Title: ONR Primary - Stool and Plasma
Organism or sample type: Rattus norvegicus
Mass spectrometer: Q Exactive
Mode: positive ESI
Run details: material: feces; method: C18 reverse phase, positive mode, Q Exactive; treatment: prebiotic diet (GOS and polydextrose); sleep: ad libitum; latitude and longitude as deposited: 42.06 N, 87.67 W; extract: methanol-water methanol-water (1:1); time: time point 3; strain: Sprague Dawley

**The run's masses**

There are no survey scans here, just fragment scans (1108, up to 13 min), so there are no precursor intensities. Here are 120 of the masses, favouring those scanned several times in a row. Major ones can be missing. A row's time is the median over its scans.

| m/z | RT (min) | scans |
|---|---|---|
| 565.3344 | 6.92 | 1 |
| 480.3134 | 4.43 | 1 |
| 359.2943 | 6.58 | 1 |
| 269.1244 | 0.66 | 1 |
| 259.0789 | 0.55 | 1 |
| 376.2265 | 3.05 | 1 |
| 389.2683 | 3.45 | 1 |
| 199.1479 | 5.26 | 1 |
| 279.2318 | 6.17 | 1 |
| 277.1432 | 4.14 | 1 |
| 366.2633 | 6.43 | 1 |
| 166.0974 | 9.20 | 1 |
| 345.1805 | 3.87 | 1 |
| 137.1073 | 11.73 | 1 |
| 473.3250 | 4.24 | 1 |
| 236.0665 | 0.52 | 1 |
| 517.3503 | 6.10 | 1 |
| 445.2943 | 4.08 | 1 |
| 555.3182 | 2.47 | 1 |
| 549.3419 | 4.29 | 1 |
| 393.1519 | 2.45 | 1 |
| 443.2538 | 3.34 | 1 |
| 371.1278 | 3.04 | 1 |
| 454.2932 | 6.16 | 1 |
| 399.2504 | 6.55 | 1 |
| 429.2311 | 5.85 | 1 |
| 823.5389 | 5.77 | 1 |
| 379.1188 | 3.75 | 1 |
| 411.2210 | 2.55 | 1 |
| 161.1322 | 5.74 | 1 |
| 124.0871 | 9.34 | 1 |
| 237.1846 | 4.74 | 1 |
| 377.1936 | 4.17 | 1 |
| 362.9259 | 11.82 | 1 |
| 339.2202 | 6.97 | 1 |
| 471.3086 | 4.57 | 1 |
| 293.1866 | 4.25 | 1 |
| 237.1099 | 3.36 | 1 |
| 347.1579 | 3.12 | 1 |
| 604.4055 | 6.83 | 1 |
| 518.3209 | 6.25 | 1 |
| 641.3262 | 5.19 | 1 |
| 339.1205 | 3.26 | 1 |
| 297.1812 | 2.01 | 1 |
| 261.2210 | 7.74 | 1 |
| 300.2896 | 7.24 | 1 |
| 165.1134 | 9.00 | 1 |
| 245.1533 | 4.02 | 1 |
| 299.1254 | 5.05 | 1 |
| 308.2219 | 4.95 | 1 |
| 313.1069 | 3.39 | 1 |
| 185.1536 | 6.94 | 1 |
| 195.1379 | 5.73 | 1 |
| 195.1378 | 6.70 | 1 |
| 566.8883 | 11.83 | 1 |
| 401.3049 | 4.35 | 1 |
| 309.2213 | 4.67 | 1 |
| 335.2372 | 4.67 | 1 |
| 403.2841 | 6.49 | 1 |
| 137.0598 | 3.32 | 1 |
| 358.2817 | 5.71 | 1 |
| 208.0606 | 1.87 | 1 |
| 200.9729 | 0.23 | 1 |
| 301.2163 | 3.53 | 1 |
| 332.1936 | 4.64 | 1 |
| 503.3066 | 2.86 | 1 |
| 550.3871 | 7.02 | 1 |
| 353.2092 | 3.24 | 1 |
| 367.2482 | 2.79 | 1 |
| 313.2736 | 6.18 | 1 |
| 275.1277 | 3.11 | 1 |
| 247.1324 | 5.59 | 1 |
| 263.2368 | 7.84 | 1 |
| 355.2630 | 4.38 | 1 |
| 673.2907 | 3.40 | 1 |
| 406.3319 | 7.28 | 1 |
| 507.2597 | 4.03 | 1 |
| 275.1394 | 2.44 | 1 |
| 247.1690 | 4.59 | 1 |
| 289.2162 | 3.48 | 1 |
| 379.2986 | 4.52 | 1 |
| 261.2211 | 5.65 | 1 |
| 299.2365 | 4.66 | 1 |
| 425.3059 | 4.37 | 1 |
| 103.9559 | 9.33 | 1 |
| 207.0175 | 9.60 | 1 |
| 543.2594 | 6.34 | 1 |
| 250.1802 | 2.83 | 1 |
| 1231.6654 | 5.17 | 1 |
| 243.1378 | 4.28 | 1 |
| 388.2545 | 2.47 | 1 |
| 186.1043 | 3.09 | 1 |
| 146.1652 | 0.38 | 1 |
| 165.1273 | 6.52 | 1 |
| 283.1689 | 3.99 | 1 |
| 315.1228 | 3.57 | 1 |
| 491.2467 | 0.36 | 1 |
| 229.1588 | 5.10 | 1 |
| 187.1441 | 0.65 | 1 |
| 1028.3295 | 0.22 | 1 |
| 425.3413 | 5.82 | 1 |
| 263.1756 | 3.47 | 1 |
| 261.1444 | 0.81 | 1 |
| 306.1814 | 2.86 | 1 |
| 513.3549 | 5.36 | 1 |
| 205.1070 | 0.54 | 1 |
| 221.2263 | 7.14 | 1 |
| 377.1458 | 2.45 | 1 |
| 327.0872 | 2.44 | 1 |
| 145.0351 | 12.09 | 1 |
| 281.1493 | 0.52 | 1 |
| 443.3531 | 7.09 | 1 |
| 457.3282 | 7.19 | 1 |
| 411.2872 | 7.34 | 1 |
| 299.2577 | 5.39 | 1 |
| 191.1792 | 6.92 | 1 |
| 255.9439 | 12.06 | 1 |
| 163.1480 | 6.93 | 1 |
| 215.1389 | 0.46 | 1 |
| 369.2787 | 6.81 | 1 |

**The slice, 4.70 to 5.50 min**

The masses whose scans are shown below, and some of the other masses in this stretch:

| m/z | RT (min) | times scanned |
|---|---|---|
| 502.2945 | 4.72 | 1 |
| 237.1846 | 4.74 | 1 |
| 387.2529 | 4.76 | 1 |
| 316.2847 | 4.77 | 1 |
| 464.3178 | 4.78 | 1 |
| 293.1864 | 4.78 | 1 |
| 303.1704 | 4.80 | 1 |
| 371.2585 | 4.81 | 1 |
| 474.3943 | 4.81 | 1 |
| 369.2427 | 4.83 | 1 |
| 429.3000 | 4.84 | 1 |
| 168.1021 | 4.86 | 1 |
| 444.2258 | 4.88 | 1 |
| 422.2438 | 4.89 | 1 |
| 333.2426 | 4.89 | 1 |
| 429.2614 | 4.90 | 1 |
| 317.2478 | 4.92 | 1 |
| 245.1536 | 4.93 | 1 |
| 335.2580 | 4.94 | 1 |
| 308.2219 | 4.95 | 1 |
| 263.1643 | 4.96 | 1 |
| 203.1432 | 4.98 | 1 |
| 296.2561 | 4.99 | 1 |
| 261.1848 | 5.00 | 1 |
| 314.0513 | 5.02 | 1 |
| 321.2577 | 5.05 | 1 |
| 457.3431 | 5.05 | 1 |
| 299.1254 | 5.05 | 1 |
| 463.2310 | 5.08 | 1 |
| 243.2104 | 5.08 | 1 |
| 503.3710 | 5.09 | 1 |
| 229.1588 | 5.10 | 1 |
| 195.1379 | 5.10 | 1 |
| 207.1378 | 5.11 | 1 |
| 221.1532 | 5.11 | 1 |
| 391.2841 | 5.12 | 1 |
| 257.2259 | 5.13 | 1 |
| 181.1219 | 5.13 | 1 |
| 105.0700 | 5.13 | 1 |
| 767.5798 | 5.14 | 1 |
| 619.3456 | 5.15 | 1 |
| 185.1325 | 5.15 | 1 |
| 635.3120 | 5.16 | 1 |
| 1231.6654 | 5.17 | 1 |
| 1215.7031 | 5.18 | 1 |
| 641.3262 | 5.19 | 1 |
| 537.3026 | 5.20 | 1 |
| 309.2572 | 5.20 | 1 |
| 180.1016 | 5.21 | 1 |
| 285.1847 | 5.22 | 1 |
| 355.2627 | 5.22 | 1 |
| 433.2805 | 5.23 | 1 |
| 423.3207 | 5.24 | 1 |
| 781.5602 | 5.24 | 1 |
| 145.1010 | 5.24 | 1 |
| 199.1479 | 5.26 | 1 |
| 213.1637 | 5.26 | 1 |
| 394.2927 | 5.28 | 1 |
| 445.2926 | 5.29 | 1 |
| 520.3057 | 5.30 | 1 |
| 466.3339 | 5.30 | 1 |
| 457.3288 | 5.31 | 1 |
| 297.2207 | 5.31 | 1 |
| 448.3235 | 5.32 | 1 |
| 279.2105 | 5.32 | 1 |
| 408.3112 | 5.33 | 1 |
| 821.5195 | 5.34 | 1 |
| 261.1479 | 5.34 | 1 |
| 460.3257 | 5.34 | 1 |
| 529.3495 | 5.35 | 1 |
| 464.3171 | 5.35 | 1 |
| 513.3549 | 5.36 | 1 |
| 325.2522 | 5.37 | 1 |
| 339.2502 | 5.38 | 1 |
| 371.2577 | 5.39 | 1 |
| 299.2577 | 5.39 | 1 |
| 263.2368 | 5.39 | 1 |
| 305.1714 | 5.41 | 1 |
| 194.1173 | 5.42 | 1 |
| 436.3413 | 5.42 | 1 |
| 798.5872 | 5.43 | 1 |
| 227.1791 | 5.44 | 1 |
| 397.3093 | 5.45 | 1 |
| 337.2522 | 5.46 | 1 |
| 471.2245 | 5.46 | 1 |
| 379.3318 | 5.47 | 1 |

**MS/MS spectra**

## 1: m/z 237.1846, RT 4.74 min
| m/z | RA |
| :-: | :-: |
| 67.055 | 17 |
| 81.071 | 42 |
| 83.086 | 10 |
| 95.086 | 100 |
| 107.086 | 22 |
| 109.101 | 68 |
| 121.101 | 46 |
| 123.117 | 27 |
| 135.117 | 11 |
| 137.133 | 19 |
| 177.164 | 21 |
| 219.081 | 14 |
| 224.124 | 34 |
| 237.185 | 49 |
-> Composition C15H25O2+; not identified further.
Fragment ions: m/z 237.185 C15H25O2+ precursor; m/z 177.164 C13H21+ loss of C2H4O2; m/z 137.133 C10H17+ loss of C5H8O2; m/z 135.117 C10H15+ loss of C5H10O2; m/z 123.117 C9H15+ loss of C6H10O2; m/z 121.101 C9H13+ loss of C6H12O2; m/z 109.101 C8H13+ loss of C7H12O2; m/z 107.086 C8H11+ loss of C7H14O2; m/z 95.086 C7H11+ loss of C8H14O2; m/z 83.086 C6H11+ loss of C9H14O2; m/z 81.071 C6H9+ loss of C9H16O2; m/z 67.055 C5H7+ loss of C10H18O2

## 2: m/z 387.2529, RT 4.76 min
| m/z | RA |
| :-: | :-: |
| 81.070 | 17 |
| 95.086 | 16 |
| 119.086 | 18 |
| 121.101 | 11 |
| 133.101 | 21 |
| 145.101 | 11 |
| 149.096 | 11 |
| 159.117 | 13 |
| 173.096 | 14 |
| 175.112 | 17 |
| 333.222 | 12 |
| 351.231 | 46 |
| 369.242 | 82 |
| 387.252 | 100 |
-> Level 3: related to the [M+H-2H2O]+ ion of Muricholic acid, CC(CCC(=O)O)C1CCC2C3C(O)C(O)C4CC(O)CCC4(C)C3CCC12C, with +O -H2 (+13.9793 Da). 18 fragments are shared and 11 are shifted. That gives C24H35O4+. The scaffold is a hypothesis.
Fragment ions: m/z 387.252 C24H35O4+ precursor; m/z 369.242 C24H33O3+ loss of H2O; m/z 351.231 C24H31O2+ loss of 2 H2O; m/z 333.222 C24H29O+ loss of 3 H2O; m/z 175.112 C12H15O+; m/z 173.096 C12H13O+; m/z 159.117 C12H15+; m/z 149.096 C10H13O+; m/z 145.101 C11H13+; m/z 133.101 C10H13+; m/z 121.101 C9H13+; m/z 119.086 C9H11+; m/z 95.086 C7H11+; m/z 81.070 C6H9+

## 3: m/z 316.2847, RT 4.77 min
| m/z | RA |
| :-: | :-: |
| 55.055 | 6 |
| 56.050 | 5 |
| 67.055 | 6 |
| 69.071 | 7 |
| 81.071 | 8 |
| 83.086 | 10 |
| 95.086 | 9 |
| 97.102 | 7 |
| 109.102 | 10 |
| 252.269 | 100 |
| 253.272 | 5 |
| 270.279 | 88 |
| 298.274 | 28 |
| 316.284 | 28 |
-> Ion C18H38NO3+, likely [M+H]+ of C18H37NO3; structure open.
Fragment ions: m/z 316.284 C18H38NO3+ precursor; m/z 298.274 C18H36NO2+ loss of H2O; m/z 270.279 C17H36NO+ loss of CH2O2; m/z 252.269 C17H34N+ loss of CH2O2 + H2O; m/z 109.102 C8H13+; m/z 97.102 C7H13+; m/z 95.086 C7H11+; m/z 83.086 C6H11+; m/z 81.071 C6H9+; m/z 69.071 C5H9+; m/z 67.055 C5H7+; m/z 56.050 C3H6N+; m/z 55.055 C4H7+

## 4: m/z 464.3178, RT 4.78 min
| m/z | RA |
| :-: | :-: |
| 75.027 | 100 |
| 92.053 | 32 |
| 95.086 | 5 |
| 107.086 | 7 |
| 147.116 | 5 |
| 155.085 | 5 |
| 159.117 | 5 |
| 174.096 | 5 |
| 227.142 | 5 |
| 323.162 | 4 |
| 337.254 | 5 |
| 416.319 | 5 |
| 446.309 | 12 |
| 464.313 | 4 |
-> Composition C27H46NO3S+; not identified further. Class: Steroids and steroid derivatives.
Fragment ions: m/z 446.309 C27H44NO2S+ loss of H2O; m/z 337.254 C24H33O+; m/z 174.096 C8H16NOS+; m/z 159.117 C12H15+; m/z 155.085 C12H11+; m/z 147.116 C11H15+; m/z 107.086 C8H11+; m/z 95.086 C7H11+; m/z 92.053 C3H10NS+; m/z 75.027 C3H7S+

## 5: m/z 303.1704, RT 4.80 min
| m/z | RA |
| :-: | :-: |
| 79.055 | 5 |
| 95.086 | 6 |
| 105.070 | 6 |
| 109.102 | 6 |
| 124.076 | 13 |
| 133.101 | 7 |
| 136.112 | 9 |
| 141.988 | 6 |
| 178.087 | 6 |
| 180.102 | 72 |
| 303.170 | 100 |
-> Best ion formula, uncertain: C17H23N2O3+.
Fragment ions: m/z 303.170 C17H23N2O3+ precursor; m/z 180.102 C10H14NO2+ loss of C7H9NO; m/z 178.087 C10H12NO2+ loss of C7H11NO; m/z 136.112 C9H14N+ loss of C8H9NO3; m/z 133.101 C10H13+ loss of C7H10N2O3; m/z 124.076 C7H10NO+ loss of C10H13NO2; m/z 109.102 C8H13+ loss of C9H10N2O3; m/z 105.070 C8H9+ loss of C9H14N2O3; m/z 95.086 C7H11+; m/z 79.055 C6H7+

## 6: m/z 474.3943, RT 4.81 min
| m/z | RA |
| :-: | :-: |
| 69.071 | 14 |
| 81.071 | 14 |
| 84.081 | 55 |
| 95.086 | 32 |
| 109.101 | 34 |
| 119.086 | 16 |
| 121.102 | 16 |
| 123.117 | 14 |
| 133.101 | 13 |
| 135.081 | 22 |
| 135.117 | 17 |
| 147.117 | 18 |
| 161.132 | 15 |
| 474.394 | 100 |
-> Composition C30H52NO3+; not identified further.
Fragment ions: m/z 474.394 C30H52NO3+ precursor; m/z 161.132 C12H17+; m/z 147.117 C11H15+; m/z 135.117 C10H15+; m/z 135.081 C9H11O+; m/z 133.101 C10H13+; m/z 123.117 C9H15+; m/z 121.102 C9H13+; m/z 119.086 C9H11+; m/z 109.101 C8H13+; m/z 95.086 C7H11+; m/z 81.071 C6H9+; m/z 69.071 C5H9+

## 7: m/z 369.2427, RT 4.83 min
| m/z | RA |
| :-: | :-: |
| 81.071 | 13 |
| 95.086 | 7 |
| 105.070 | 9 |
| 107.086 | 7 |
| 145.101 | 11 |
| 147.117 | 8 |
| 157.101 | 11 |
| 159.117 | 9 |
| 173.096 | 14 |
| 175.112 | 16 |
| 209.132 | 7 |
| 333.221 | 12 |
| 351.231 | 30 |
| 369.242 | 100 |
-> Composition C24H33O3+; not identified further.
Fragment ions: m/z 369.242 C24H33O3+ precursor; m/z 351.231 C24H31O2+ loss of H2O; m/z 333.221 C24H29O+ loss of 2 H2O; m/z 209.132 C16H17+ loss of C8H16O3; m/z 175.112 C12H15O+ loss of C12H18O2; m/z 173.096 C12H13O+ loss of C12H20O2; m/z 159.117 C12H15+; m/z 157.101 C12H13+; m/z 147.117 C11H15+; m/z 145.101 C11H13+; m/z 107.086 C8H11+; m/z 105.070 C8H9+; m/z 95.086 C7H11+; m/z 81.071 C6H9+

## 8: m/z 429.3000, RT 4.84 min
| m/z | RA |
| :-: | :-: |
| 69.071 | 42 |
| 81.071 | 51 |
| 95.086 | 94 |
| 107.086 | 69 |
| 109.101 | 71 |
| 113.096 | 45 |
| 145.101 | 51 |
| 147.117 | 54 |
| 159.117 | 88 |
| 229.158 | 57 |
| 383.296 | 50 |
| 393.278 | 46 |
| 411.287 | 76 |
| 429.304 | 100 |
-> Composition C27H41O4+; not identified further.
Fragment ions: m/z 429.304 C27H41O4+ precursor; m/z 383.296 C26H39O2+ loss of CH2O2; m/z 229.158 C16H21O+; m/z 159.117 C12H15+; m/z 147.117 C11H15+; m/z 145.101 C11H13+; m/z 113.096 C7H13O+; m/z 109.101 C8H13+; m/z 107.086 C8H11+; m/z 95.086 C7H11+; m/z 81.071 C6H9+; m/z 69.071 C5H9+

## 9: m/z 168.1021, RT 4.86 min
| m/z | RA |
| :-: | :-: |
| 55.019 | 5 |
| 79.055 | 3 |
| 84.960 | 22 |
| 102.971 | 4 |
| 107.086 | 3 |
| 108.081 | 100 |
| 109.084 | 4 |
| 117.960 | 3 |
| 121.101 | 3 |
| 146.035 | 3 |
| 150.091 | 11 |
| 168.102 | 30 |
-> Ion C9H14NO2+, likely [M+H]+ of C9H13NO2; structure open.
Fragment ions: m/z 168.102 C9H14NO2+ precursor; m/z 150.091 C9H12NO+ loss of H2O; m/z 108.081 C7H10N+ loss of C2H4O2; m/z 55.019 C3H3O+ loss of C6H11NO

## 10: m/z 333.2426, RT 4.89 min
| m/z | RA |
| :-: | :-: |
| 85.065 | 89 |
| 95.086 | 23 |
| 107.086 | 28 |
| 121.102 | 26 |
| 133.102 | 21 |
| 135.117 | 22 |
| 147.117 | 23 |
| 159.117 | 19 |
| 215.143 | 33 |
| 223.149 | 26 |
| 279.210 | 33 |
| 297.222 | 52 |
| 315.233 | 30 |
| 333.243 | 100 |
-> Formula C21H32O3, ion [M+H]+. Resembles Alfaxalone (CC(=O)C1CCC2C3CCC4CC(O)CCC4(C)C3C(=O)CC12C) but not peak for peak; possibly an isomer.
Fragment ions: m/z 333.243 C21H33O3+ precursor; m/z 315.233 C21H31O2+ loss of H2O; m/z 297.222 C21H29O+ loss of 2 H2O; m/z 215.143 C15H19O+ loss of C6H14O2; m/z 159.117 C12H15+ loss of C9H18O3; m/z 147.117 C11H15+ loss of C10H18O3; m/z 135.117 C10H15+ loss of C11H18O3; m/z 133.102 C10H13+; m/z 121.102 C9H13+; m/z 107.086 C8H11+; m/z 95.086 C7H11+; m/z 85.065 C5H9O+

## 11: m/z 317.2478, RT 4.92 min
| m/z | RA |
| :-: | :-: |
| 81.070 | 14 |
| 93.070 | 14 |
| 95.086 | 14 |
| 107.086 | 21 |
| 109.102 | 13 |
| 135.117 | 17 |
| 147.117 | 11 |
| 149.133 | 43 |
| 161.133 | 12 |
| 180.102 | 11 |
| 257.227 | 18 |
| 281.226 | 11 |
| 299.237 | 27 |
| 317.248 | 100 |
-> Composition C21H33O2+; not identified further.
Fragment ions: m/z 317.248 C21H33O2+ precursor; m/z 299.237 C21H31O+ loss of H2O; m/z 281.226 C21H29+ loss of 2 H2O; m/z 257.227 C19H29+ loss of C2H4O2; m/z 161.133 C12H17+ loss of C9H16O2; m/z 149.133 C11H17+ loss of C10H16O2; m/z 147.117 C11H15+ loss of C10H18O2; m/z 135.117 C10H15+ loss of C11H18O2; m/z 109.102 C8H13+; m/z 107.086 C8H11+; m/z 95.086 C7H11+; m/z 93.070 C7H9+; m/z 81.070 C6H9+

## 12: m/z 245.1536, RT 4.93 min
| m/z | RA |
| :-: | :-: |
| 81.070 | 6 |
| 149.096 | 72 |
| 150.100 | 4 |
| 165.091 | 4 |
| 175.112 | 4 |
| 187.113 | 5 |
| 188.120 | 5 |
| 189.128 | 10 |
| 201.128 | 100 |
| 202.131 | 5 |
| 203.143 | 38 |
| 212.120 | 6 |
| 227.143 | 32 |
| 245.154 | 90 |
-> Composition C16H21O2+; not identified further. Class: Benzopyrans.
Fragment ions: m/z 245.154 C16H21O2+ precursor; m/z 227.143 C16H19O+ loss of H2O; m/z 203.143 C14H19O+ loss of C2H2O; m/z 201.128 C14H17O+ loss of C2H4O; m/z 189.128 C13H17O+ loss of C3H4O; m/z 187.113 C13H15O+ loss of C3H6O; m/z 149.096 C10H13O+ loss of C6H8O; m/z 81.070 C6H9+ loss of C10H12O2

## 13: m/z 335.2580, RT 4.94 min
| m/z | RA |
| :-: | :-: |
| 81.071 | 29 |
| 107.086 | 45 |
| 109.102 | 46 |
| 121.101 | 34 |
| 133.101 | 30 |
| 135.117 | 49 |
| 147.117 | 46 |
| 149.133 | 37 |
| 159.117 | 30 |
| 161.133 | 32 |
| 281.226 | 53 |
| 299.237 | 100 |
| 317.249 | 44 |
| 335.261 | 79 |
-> C21H34O3, [M+H]+: 11-Keto-pregnanediol or an isomer (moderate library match). CC(O)C1CCC2C3CCC4CC(O)CCC4(C)C3C(=O)CC12C.
Fragment ions: m/z 335.261 C21H35O3+ precursor; m/z 317.249 C21H33O2+ loss of H2O; m/z 299.237 C21H31O+ loss of 2 H2O; m/z 281.226 C21H29+ loss of 3 H2O; m/z 161.133 C12H17+ loss of C9H18O3; m/z 159.117 C12H15+ loss of C9H20O3; m/z 149.133 C11H17+ loss of C10H18O3; m/z 147.117 C11H15+ loss of C10H20O3; m/z 135.117 C10H15+; m/z 133.101 C10H13+; m/z 121.101 C9H13+; m/z 109.102 C8H13+; m/z 107.086 C8H11+

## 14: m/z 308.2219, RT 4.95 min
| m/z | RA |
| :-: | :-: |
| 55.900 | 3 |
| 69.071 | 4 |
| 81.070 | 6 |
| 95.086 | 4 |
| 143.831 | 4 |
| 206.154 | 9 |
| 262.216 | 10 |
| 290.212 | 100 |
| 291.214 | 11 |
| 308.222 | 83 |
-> Ion C18H30NO3+, likely [M+H]+ of C18H29NO3; structure open.
Chance of each structure for C18H29NO3 [M+H]+: 1-hydroxy-12-(5-hydroxy-6-methylpyridin-2-yl)dodecan-6-one, Cc1nc(CCCCCCC(=O)CCCCCO)ccc1O (6%); 12-(4-hydroxyanilino)dodecanoic acid, O=C(O)CCCCCCCCCCCNc1ccc(O)cc1 (4%); O=C(O)CC1(CN2CC3(CCCCC3)CC2=O)CCCCC1 (3%); not listed (87%)
Fragment ions: m/z 308.222 C18H30NO3+ precursor; m/z 290.212 C18H28NO2+ loss of H2O; m/z 262.216 C17H28NO+ loss of CH2O2; m/z 206.154 C13H20NO+ loss of C5H10O2; m/z 95.086 C7H11+; m/z 81.070 C6H9+

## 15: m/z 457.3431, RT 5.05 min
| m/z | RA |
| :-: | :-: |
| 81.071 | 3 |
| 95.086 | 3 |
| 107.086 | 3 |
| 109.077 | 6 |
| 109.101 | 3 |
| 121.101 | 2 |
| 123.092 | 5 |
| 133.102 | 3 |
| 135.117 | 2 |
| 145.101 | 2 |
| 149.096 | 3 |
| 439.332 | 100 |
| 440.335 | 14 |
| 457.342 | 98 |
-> Ion C28H45N2O3+, likely [M+H]+ of C28H44N2O3; structure open.
Fragment ions: m/z 457.342 C28H45N2O3+ precursor; m/z 439.332 C28H43N2O2+ loss of H2O; m/z 123.092 C7H11N2+; m/z 109.077 C6H9N2+

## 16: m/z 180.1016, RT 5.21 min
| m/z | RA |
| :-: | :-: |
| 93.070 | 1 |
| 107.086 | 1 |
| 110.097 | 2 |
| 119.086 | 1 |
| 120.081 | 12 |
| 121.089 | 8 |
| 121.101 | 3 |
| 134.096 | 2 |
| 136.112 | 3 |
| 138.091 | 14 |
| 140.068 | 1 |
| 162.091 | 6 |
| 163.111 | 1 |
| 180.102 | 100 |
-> Composition C10H14NO2+; not identified further.
Fragment ions: m/z 180.102 C10H14NO2+ precursor; m/z 162.091 C10H12NO+ loss of H2O; m/z 138.091 C8H12NO+ loss of C2H2O; m/z 136.112 C9H14N+ loss of CO2; m/z 134.096 C9H12N+ loss of CH2O2; m/z 121.101 C9H13+ loss of CHNO2; m/z 121.089 C8H11N+•; m/z 120.081 C8H10N+ loss of C2H4O2; m/z 119.086 C9H11+ loss of CH3NO2; m/z 110.097 C7H12N+ loss of C3H2O2; m/z 107.086 C8H11+ loss of C2H3NO2; m/z 93.070 C7H9+ loss of C3H5NO2

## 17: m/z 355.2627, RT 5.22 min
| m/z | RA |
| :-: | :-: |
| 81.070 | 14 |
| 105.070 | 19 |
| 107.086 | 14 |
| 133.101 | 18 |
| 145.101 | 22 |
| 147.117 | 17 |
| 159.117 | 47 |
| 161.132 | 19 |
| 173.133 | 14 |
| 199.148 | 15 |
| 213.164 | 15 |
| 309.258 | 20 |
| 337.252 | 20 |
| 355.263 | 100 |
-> Composition C24H35O2+; not identified further.
Fragment ions: m/z 355.263 C24H35O2+ precursor; m/z 337.252 C24H33O+ loss of H2O; m/z 309.258 C23H33+ loss of CH2O2; m/z 213.164 C16H21+ loss of C8H14O2; m/z 199.148 C15H19+ loss of C9H16O2; m/z 173.133 C13H17+ loss of C11H18O2; m/z 161.132 C12H17+ loss of C12H18O2; m/z 159.117 C12H15+ loss of C12H20O2; m/z 147.117 C11H15+; m/z 145.101 C11H13+; m/z 133.101 C10H13+; m/z 107.086 C8H11+; m/z 105.070 C8H9+; m/z 81.070 C6H9+

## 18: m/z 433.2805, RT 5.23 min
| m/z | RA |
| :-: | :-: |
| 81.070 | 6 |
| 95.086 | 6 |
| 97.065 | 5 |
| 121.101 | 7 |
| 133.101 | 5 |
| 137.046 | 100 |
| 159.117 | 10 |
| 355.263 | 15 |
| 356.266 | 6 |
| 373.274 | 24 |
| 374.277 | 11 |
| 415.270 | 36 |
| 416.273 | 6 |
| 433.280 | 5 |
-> Ion C23H37N4O4+, likely [M+H]+ of C23H36N4O4; structure open.
Fragment ions: m/z 433.280 C23H37N4O4+ precursor; m/z 415.270 C23H35N4O3+ loss of H2O; m/z 373.274 C22H35N3O2+•; m/z 355.263 C22H33N3O+•; m/z 159.117 C12H15+; m/z 137.046 C5H5N4O+; m/z 133.101 C10H13+; m/z 121.101 C9H13+; m/z 97.065 C6H9O+; m/z 95.086 C7H11+; m/z 81.070 C6H9+

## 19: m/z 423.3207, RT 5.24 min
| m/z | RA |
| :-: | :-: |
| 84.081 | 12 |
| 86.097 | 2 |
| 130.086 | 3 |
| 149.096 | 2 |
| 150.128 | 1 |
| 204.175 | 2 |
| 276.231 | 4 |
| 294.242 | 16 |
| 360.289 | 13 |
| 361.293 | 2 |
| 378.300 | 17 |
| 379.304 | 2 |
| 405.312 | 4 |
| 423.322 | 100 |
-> Ion C24H43N2O4+, likely [M+H]+ of C24H42N2O4; structure open. Class: Carboxylic acids and derivatives.
Fragment ions: m/z 423.322 C24H43N2O4+ precursor; m/z 405.312 C24H41N2O3+ loss of H2O; m/z 378.300 C23H40NO3+ loss of CH3NO; m/z 360.289 C23H38NO2+ loss of CH5NO2; m/z 294.242 C18H32NO2+ loss of C6H11NO2; m/z 204.175 C14H22N+; m/z 150.128 C10H16N+; m/z 149.096 C10H13O+; m/z 130.086 C6H12NO2+; m/z 86.097 C5H12N+; m/z 84.081 C5H10N+

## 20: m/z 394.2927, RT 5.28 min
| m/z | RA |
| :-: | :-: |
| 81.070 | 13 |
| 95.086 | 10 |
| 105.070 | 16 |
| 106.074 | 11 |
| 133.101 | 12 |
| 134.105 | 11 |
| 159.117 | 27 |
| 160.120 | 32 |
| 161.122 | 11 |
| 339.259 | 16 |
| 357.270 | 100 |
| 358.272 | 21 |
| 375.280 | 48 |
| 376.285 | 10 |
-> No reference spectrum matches. No confident formula. Fragments with one fitting formula: 159.117 C12H15+, 133.101 C10H13+, 105.070 C8H9+, 95.086 C7H11+, 81.070 C6H9+.

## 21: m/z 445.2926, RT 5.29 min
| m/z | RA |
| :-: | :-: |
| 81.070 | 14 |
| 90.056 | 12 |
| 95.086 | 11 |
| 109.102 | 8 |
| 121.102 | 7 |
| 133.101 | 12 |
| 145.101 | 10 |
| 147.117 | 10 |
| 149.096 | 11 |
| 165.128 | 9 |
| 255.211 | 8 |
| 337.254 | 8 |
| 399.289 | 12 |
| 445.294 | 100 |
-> Best ion formula, uncertain: C25H42NaO5+.
Fragment ions: m/z 445.294 C25H42NaO5+ precursor; m/z 399.289 C24H40NaO3+ loss of CH2O2; m/z 337.254 C24H33O+; m/z 255.211 C19H27+; m/z 165.128 C11H17O+; m/z 149.096 C10H13O+; m/z 147.117 C11H15+; m/z 145.101 C11H13+; m/z 133.101 C10H13+; m/z 121.102 C9H13+; m/z 109.102 C8H13+; m/z 95.086 C7H11+; m/z 81.070 C6H9+

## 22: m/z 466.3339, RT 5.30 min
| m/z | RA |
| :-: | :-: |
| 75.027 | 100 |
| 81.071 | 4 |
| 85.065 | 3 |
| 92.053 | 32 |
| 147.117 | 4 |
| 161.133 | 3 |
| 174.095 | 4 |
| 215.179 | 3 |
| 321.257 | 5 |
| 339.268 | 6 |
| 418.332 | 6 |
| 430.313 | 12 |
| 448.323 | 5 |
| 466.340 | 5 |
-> Ion C27H48NO3S+, likely [M+H]+ of C27H47NO3S; structure open. Class: Steroids and steroid derivatives.
Chance of each structure for C27H47NO3S [M+H]+: CSCCNC(=O)CCC(C)C1CCC2C3CCC4CC(O)CCC4(C)C3CC(O)C12C (16%); CSCCNC(=O)CCC(C)C1CCC2C3C(O)CC4CC(O)CCC4(C)C3CCC12C (11%); CSCCNC(=O)CCC(C)C1CCC2C3CC(O)C4CC(O)CCC4(C)C3CCC12C (in silico) (3%); not listed (70%)
Fragment ions: m/z 466.340 C27H48NO3S+ precursor; m/z 430.313 C27H44NOS+ loss of 2 H2O; m/z 418.332 C26H44NO3+ loss of CH4S; m/z 339.268 C24H35O+; m/z 92.053 C3H10NS+; m/z 75.027 C3H7S+

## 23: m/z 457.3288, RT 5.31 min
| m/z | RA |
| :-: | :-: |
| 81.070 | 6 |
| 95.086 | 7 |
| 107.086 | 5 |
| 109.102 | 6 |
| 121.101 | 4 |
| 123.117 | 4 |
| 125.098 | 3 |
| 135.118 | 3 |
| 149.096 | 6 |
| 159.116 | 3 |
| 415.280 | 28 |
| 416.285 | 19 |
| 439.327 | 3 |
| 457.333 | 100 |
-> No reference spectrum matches. No confident formula. Fragments with one fitting formula: 149.096 C10H13O+, 135.118 C10H15+, 123.117 C9H15+, 121.101 C9H13+, 109.102 C8H13+, 107.086 C8H11+, 95.086 C7H11+, 81.070 C6H9+.

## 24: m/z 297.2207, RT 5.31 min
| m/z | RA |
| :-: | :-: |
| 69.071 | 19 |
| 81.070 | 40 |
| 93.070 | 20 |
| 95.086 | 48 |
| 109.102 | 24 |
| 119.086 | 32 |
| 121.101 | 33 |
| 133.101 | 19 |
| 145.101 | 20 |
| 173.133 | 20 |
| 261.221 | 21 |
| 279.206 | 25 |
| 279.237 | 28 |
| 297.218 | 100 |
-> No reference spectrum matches. Ranked ion formulas (unconfirmed): C21H29O+ 0.65. Under C21H29O+: peaks explained: 173.133 C13H17+, 145.101 C11H13+, 133.101 C10H13+, 121.101 C9H13+, 119.086 C9H11+, 109.102 C8H13+, 95.086 C7H11+, 93.070 C7H9+, 81.070 C6H9+, 69.071 C5H9+.

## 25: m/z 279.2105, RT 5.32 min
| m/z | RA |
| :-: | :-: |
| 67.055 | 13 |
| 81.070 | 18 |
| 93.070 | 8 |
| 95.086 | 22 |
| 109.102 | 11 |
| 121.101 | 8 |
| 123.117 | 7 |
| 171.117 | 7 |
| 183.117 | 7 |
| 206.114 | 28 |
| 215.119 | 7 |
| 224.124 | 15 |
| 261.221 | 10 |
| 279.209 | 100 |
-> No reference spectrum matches. No confident formula. Fragments with one fitting formula: 171.117 C13H15+, 123.117 C9H15+, 121.101 C9H13+, 109.102 C8H13+, 95.086 C7H11+, 93.070 C7H9+, 81.070 C6H9+, 67.055 C5H7+.

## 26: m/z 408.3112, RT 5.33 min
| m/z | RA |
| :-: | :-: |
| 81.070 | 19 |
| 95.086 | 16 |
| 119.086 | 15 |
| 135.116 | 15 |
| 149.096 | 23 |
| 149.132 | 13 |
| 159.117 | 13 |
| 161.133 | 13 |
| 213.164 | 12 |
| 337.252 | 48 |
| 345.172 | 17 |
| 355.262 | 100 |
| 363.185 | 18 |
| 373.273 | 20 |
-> Composition C24H42NO4+; not identified further.

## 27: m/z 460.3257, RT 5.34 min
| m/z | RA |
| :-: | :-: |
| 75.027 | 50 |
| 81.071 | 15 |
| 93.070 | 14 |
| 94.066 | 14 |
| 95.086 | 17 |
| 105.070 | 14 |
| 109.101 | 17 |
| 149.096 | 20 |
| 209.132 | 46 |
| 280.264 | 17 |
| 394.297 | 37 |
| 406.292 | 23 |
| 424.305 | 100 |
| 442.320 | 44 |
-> Best ion formula, uncertain: C24H46NO7+. This scan alone may not settle the call.
Fragment ions: m/z 424.305 C24H42NO5+ loss of 2 H2O; m/z 394.297 C23H40NO4+; m/z 280.264 C18H34NO+ loss of C6H12O6; m/z 209.132 C16H17+; m/z 149.096 C10H13O+; m/z 109.101 C8H13+; m/z 105.070 C8H9+; m/z 95.086 C7H11+; m/z 94.066 C6H8N+; m/z 93.070 C7H9+; m/z 81.071 C6H9+

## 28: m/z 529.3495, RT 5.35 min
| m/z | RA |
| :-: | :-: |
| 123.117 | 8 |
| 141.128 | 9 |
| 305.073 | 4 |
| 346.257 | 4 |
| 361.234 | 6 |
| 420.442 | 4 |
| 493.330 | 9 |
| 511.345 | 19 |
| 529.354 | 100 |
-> Best ion formula, uncertain: C30H50NaO6+. This scan alone may not settle the call.

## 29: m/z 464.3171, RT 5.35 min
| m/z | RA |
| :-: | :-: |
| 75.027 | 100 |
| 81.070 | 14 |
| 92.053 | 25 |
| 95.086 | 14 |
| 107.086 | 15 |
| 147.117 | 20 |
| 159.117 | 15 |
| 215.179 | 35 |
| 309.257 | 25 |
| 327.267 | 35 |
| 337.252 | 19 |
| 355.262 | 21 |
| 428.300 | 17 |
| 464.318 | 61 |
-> Ion C27H46NO3S+, likely [M+H]+ of C27H45NO3S; structure open.
Chance of each structure for C27H45NO3S [M+H]+: CSCCNC(=O)CCC(C)C1CCC2C3CCC4CC(O)CCC4(C)C3CC(=O)C12C (in silico) (12%); not listed (88%)
Fragment ions: m/z 464.318 C27H46NO3S+ precursor; m/z 428.300 C27H42NOS+ loss of 2 H2O; m/z 337.252 C24H33O+; m/z 159.117 C12H15+; m/z 147.117 C11H15+; m/z 107.086 C8H11+; m/z 95.086 C7H11+; m/z 92.053 C3H10NS+; m/z 81.070 C6H9+; m/z 75.027 C3H7S+

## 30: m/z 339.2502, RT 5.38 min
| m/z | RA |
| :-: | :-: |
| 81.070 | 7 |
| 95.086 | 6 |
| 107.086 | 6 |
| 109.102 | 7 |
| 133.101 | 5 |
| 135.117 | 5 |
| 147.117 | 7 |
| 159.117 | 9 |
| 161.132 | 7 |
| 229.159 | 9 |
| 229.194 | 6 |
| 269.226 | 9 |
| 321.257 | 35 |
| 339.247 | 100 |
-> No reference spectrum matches. No confident formula. Fragments with one fitting formula: 135.117 C10H15+, 133.101 C10H13+, 109.102 C8H13+, 107.086 C8H11+, 95.086 C7H11+, 81.070 C6H9+.

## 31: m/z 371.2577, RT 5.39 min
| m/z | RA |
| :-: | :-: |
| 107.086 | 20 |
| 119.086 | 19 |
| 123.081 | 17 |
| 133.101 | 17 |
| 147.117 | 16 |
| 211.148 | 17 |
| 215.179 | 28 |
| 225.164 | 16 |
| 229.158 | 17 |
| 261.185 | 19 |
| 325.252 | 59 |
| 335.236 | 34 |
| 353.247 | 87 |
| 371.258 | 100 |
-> Composition C24H35O3+; not identified further.
Fragment ions: m/z 371.258 C24H35O3+ precursor; m/z 353.247 C24H33O2+ loss of H2O; m/z 335.236 C24H31O+ loss of 2 H2O; m/z 325.252 C23H33O+ loss of CH2O2; m/z 261.185 C17H25O2+ loss of C7H10O; m/z 229.158 C16H21O+ loss of C8H14O2; m/z 225.164 C17H21+ loss of C7H14O3; m/z 215.179 C16H23+ loss of C8H12O3; m/z 211.148 C16H19+ loss of C8H16O3; m/z 147.117 C11H15+; m/z 133.101 C10H13+; m/z 123.081 C8H11O+; m/z 119.086 C9H11+; m/z 107.086 C8H11+

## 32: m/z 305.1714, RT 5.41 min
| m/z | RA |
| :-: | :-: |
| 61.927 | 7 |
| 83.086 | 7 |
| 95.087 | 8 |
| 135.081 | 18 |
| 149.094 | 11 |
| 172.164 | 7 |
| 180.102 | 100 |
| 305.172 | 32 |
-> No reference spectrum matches. No confident formula. Fragments with one fitting formula: 135.081 C9H11O+, 83.086 C6H11+.

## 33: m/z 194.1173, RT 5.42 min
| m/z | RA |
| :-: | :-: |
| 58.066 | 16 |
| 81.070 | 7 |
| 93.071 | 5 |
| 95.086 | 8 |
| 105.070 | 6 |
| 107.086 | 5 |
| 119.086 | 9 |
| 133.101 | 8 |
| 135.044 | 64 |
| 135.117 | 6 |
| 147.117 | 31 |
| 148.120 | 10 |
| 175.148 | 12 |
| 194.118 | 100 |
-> Composition C11H16NO2+; not identified further.
Chance of each structure for C11H16NO2 [M]+: (4-carboxyphenyl)methyl-trimethylazanium, C[N+](C)(C)Cc1ccc(C(=O)O)cc1 (24%); (3-carboxyphenyl)methyl-trimethylazanium, C[N+](C)(C)Cc1cccc(C(=O)O)c1 (13%); not listed (63%)
Fragment ions: m/z 194.118 C11H16NO2+ precursor; m/z 135.117 C10H15+ loss of CHNO2; m/z 135.044 C8H7O2+ loss of C3H9N; m/z 133.101 C10H13+ loss of CH3NO2; m/z 119.086 C9H11+ loss of C2H5NO2; m/z 107.086 C8H11+ loss of C3H5NO2; m/z 105.070 C8H9+ loss of C3H7NO2; m/z 95.086 C7H11+ loss of C4H5NO2; m/z 93.071 C7H9+ loss of C4H7NO2; m/z 81.070 C6H9+ loss of C5H7NO2; m/z 58.066 C3H8N+ loss of C8H8O2

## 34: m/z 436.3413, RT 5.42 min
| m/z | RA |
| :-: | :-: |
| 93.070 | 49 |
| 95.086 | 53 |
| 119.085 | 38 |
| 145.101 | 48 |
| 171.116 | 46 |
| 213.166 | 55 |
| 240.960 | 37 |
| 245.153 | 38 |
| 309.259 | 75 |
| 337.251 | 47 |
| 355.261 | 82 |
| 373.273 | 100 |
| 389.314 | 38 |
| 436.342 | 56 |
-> Best ion formula, uncertain: C26H46NO4+.

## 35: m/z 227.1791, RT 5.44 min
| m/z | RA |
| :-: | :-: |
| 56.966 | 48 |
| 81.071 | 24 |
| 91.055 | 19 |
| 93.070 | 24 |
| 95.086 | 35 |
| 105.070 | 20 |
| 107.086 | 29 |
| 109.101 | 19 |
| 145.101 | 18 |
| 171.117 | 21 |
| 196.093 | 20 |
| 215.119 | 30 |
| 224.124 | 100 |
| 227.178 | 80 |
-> Best ion formula, uncertain: C17H23+.
Fragment ions: m/z 227.178 C17H23+ precursor; m/z 171.117 C13H15+ loss of C4H8; m/z 145.101 C11H13+ loss of C6H10; m/z 109.101 C8H13+ loss of C9H10; m/z 107.086 C8H11+ loss of C9H12; m/z 105.070 C8H9+ loss of C9H14; m/z 95.086 C7H11+ loss of C10H12; m/z 93.070 C7H9+ loss of C10H14; m/z 91.055 C7H7+ loss of C10H16; m/z 81.071 C6H9+ loss of C11H14

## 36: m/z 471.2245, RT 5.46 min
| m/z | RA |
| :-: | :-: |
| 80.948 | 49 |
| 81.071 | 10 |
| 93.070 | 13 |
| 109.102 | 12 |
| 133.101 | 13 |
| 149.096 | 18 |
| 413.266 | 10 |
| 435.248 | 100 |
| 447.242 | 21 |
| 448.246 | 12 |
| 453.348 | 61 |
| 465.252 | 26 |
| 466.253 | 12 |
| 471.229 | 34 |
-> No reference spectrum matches. No confident formula. Precursor loses HCl to 435.248. Fragments with one fitting formula: 149.096 C10H13O+, 133.101 C10H13+, 109.102 C8H13+, 93.070 C7H9+.

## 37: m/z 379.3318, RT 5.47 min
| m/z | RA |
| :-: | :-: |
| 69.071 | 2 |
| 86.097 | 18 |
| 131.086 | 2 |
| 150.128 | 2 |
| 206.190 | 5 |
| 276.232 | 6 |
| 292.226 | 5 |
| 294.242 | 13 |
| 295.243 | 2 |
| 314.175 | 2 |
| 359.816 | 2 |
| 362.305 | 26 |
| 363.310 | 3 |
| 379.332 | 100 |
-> Composition C23H43N2O2+; not identified further.
Fragment ions: m/z 379.332 C23H43N2O2+ precursor; m/z 362.305 C23H40NO2+ loss of NH3; m/z 276.232 C18H30NO+ loss of C5H13NO; m/z 206.190 C14H24N+ loss of C9H19NO2; m/z 150.128 C10H16N+; m/z 131.086 C10H11+; m/z 86.097 C5H12N+

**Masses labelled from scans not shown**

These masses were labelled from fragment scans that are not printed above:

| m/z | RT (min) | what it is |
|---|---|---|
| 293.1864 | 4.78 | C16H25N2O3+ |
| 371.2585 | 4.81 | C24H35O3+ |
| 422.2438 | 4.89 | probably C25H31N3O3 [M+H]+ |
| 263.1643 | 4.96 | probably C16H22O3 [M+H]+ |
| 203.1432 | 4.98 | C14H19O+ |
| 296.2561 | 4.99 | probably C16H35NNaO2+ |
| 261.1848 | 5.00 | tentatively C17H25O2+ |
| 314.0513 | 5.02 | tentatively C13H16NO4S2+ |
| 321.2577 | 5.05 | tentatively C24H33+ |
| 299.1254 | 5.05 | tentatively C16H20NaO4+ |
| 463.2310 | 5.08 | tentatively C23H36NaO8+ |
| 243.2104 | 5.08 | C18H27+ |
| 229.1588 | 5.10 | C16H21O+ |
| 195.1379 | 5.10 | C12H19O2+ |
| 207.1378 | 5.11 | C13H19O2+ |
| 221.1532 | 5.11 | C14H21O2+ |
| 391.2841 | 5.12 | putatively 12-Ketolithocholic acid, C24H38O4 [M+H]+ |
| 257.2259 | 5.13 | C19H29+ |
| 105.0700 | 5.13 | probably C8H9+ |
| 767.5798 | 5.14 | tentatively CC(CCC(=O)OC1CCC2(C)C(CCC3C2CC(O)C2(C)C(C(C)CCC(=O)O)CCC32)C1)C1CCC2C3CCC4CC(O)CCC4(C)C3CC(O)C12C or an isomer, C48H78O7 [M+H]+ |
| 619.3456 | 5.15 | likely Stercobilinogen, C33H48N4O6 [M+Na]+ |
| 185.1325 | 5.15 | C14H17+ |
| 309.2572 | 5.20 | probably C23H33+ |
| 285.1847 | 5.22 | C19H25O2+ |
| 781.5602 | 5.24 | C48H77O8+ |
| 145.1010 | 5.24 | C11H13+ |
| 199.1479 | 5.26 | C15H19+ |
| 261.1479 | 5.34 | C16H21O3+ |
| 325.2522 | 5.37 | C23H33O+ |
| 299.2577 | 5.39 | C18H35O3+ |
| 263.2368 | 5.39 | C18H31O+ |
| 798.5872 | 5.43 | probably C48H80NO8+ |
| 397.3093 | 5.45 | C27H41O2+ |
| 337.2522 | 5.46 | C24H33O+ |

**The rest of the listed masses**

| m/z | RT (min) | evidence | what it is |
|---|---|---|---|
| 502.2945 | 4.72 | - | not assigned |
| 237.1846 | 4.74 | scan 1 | C15H25O2+ |
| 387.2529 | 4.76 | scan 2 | C24H35O4+ |
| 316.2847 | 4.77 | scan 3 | probably C18H37NO3 [M+H]+ |
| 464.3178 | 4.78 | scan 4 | C27H46NO3S+ |
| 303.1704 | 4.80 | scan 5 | tentatively C17H23N2O3+ |
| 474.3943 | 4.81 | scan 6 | C30H52NO3+ |
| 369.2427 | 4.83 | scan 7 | C24H33O3+ |
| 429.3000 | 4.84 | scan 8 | C27H41O4+ |
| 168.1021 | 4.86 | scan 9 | probably C9H13NO2 [M+H]+ |
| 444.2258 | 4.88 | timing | probably [M+Na]+ of the molecule that gives 422.2438 (C25H31N3O3) |
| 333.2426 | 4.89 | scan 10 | tentatively Alfaxalone or an isomer, C21H32O3 [M+H]+ |
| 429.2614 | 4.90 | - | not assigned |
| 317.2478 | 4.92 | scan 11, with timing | probably [M+H-H2O]+ of the molecule that gives 335.2580 (tentatively 11-Keto-pregnanediol or an isomer) |
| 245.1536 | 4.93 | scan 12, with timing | probably [M+H-H2O]+ of the molecule that gives 263.1643 (C16H22O3) |
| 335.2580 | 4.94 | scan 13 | tentatively 11-Keto-pregnanediol or an isomer, C21H34O3 [M+H]+ |
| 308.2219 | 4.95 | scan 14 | probably C18H29NO3 [M+H]+ |
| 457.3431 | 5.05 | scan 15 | probably C28H44N2O3 [M+H]+ |
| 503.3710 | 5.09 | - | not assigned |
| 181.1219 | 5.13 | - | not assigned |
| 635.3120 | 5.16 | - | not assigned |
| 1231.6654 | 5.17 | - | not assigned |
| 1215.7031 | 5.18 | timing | probably [2M+Na]+ of the molecule that gives 619.3456 (likely Stercobilinogen) |
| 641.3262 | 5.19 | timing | probably [M+2Na-H]+ of the molecule that gives 619.3456 (likely Stercobilinogen) |
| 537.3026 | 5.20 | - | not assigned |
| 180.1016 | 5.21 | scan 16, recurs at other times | C10H14NO2+ (perhaps background, or a peak's tail) |
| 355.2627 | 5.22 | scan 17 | C24H35O2+ |
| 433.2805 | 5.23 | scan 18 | probably C23H36N4O4 [M+H]+ |
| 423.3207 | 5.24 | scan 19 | probably C24H42N2O4 [M+H]+ |
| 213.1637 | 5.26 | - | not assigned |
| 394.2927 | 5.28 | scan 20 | not assigned |
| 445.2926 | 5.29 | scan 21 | tentatively C25H42NaO5+ |
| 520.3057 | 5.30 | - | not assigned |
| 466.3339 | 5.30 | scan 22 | probably C27H47NO3S [M+H]+ |
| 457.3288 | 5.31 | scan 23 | not assigned |
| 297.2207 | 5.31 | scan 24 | not assigned |
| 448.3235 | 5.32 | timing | probably [M+H-H2O]+ of the molecule that gives 466.3339 (C27H47NO3S) |
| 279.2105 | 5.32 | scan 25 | not assigned |
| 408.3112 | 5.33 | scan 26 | probably C24H42NO4+ |
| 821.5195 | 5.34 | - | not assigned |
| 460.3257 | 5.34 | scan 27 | tentatively C24H46NO7+ |
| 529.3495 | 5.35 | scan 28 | tentatively C30H50NaO6+ |
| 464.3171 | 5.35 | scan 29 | probably C27H45NO3S [M+H]+ |
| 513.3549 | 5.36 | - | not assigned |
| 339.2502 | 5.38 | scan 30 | not assigned |
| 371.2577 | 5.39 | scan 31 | C24H35O3+ |
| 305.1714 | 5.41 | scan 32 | not assigned |
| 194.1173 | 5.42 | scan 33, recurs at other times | C11H16NO2+ (perhaps background, or a peak's tail) |
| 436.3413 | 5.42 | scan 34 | tentatively C26H46NO4+ |
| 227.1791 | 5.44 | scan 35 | tentatively C17H23+ |
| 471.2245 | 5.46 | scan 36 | not assigned |
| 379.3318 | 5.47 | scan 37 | C23H43N2O2+ |

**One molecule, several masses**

- At 4.89 min, 2 masses probably come from one molecule, C25H31N3O3: 422.2438 [M+H]+ and 444.2258 [M+Na]+.
- At 4.94 min, 2 masses probably come from one molecule, tentatively 11-Keto-pregnanediol or an isomer (C21H34O3): 335.2580 [M+H]+ and 317.2478 [M+H-H2O]+.
- At 4.96 min, 2 masses probably come from one molecule, C16H22O3: 263.1643 [M+H]+ and 245.1536 [M+H-H2O]+.
- At 5.15 min, 3 masses probably come from one molecule, likely Stercobilinogen (C33H48N4O6): 619.3456 [M+Na]+, 641.3262 [M+2Na-H]+ and 1215.7031 [2M+Na]+.
- At 5.30 min, 2 masses probably come from one molecule, C27H47NO3S: 466.3339 [M+H]+ and 448.3235 [M+H-H2O]+.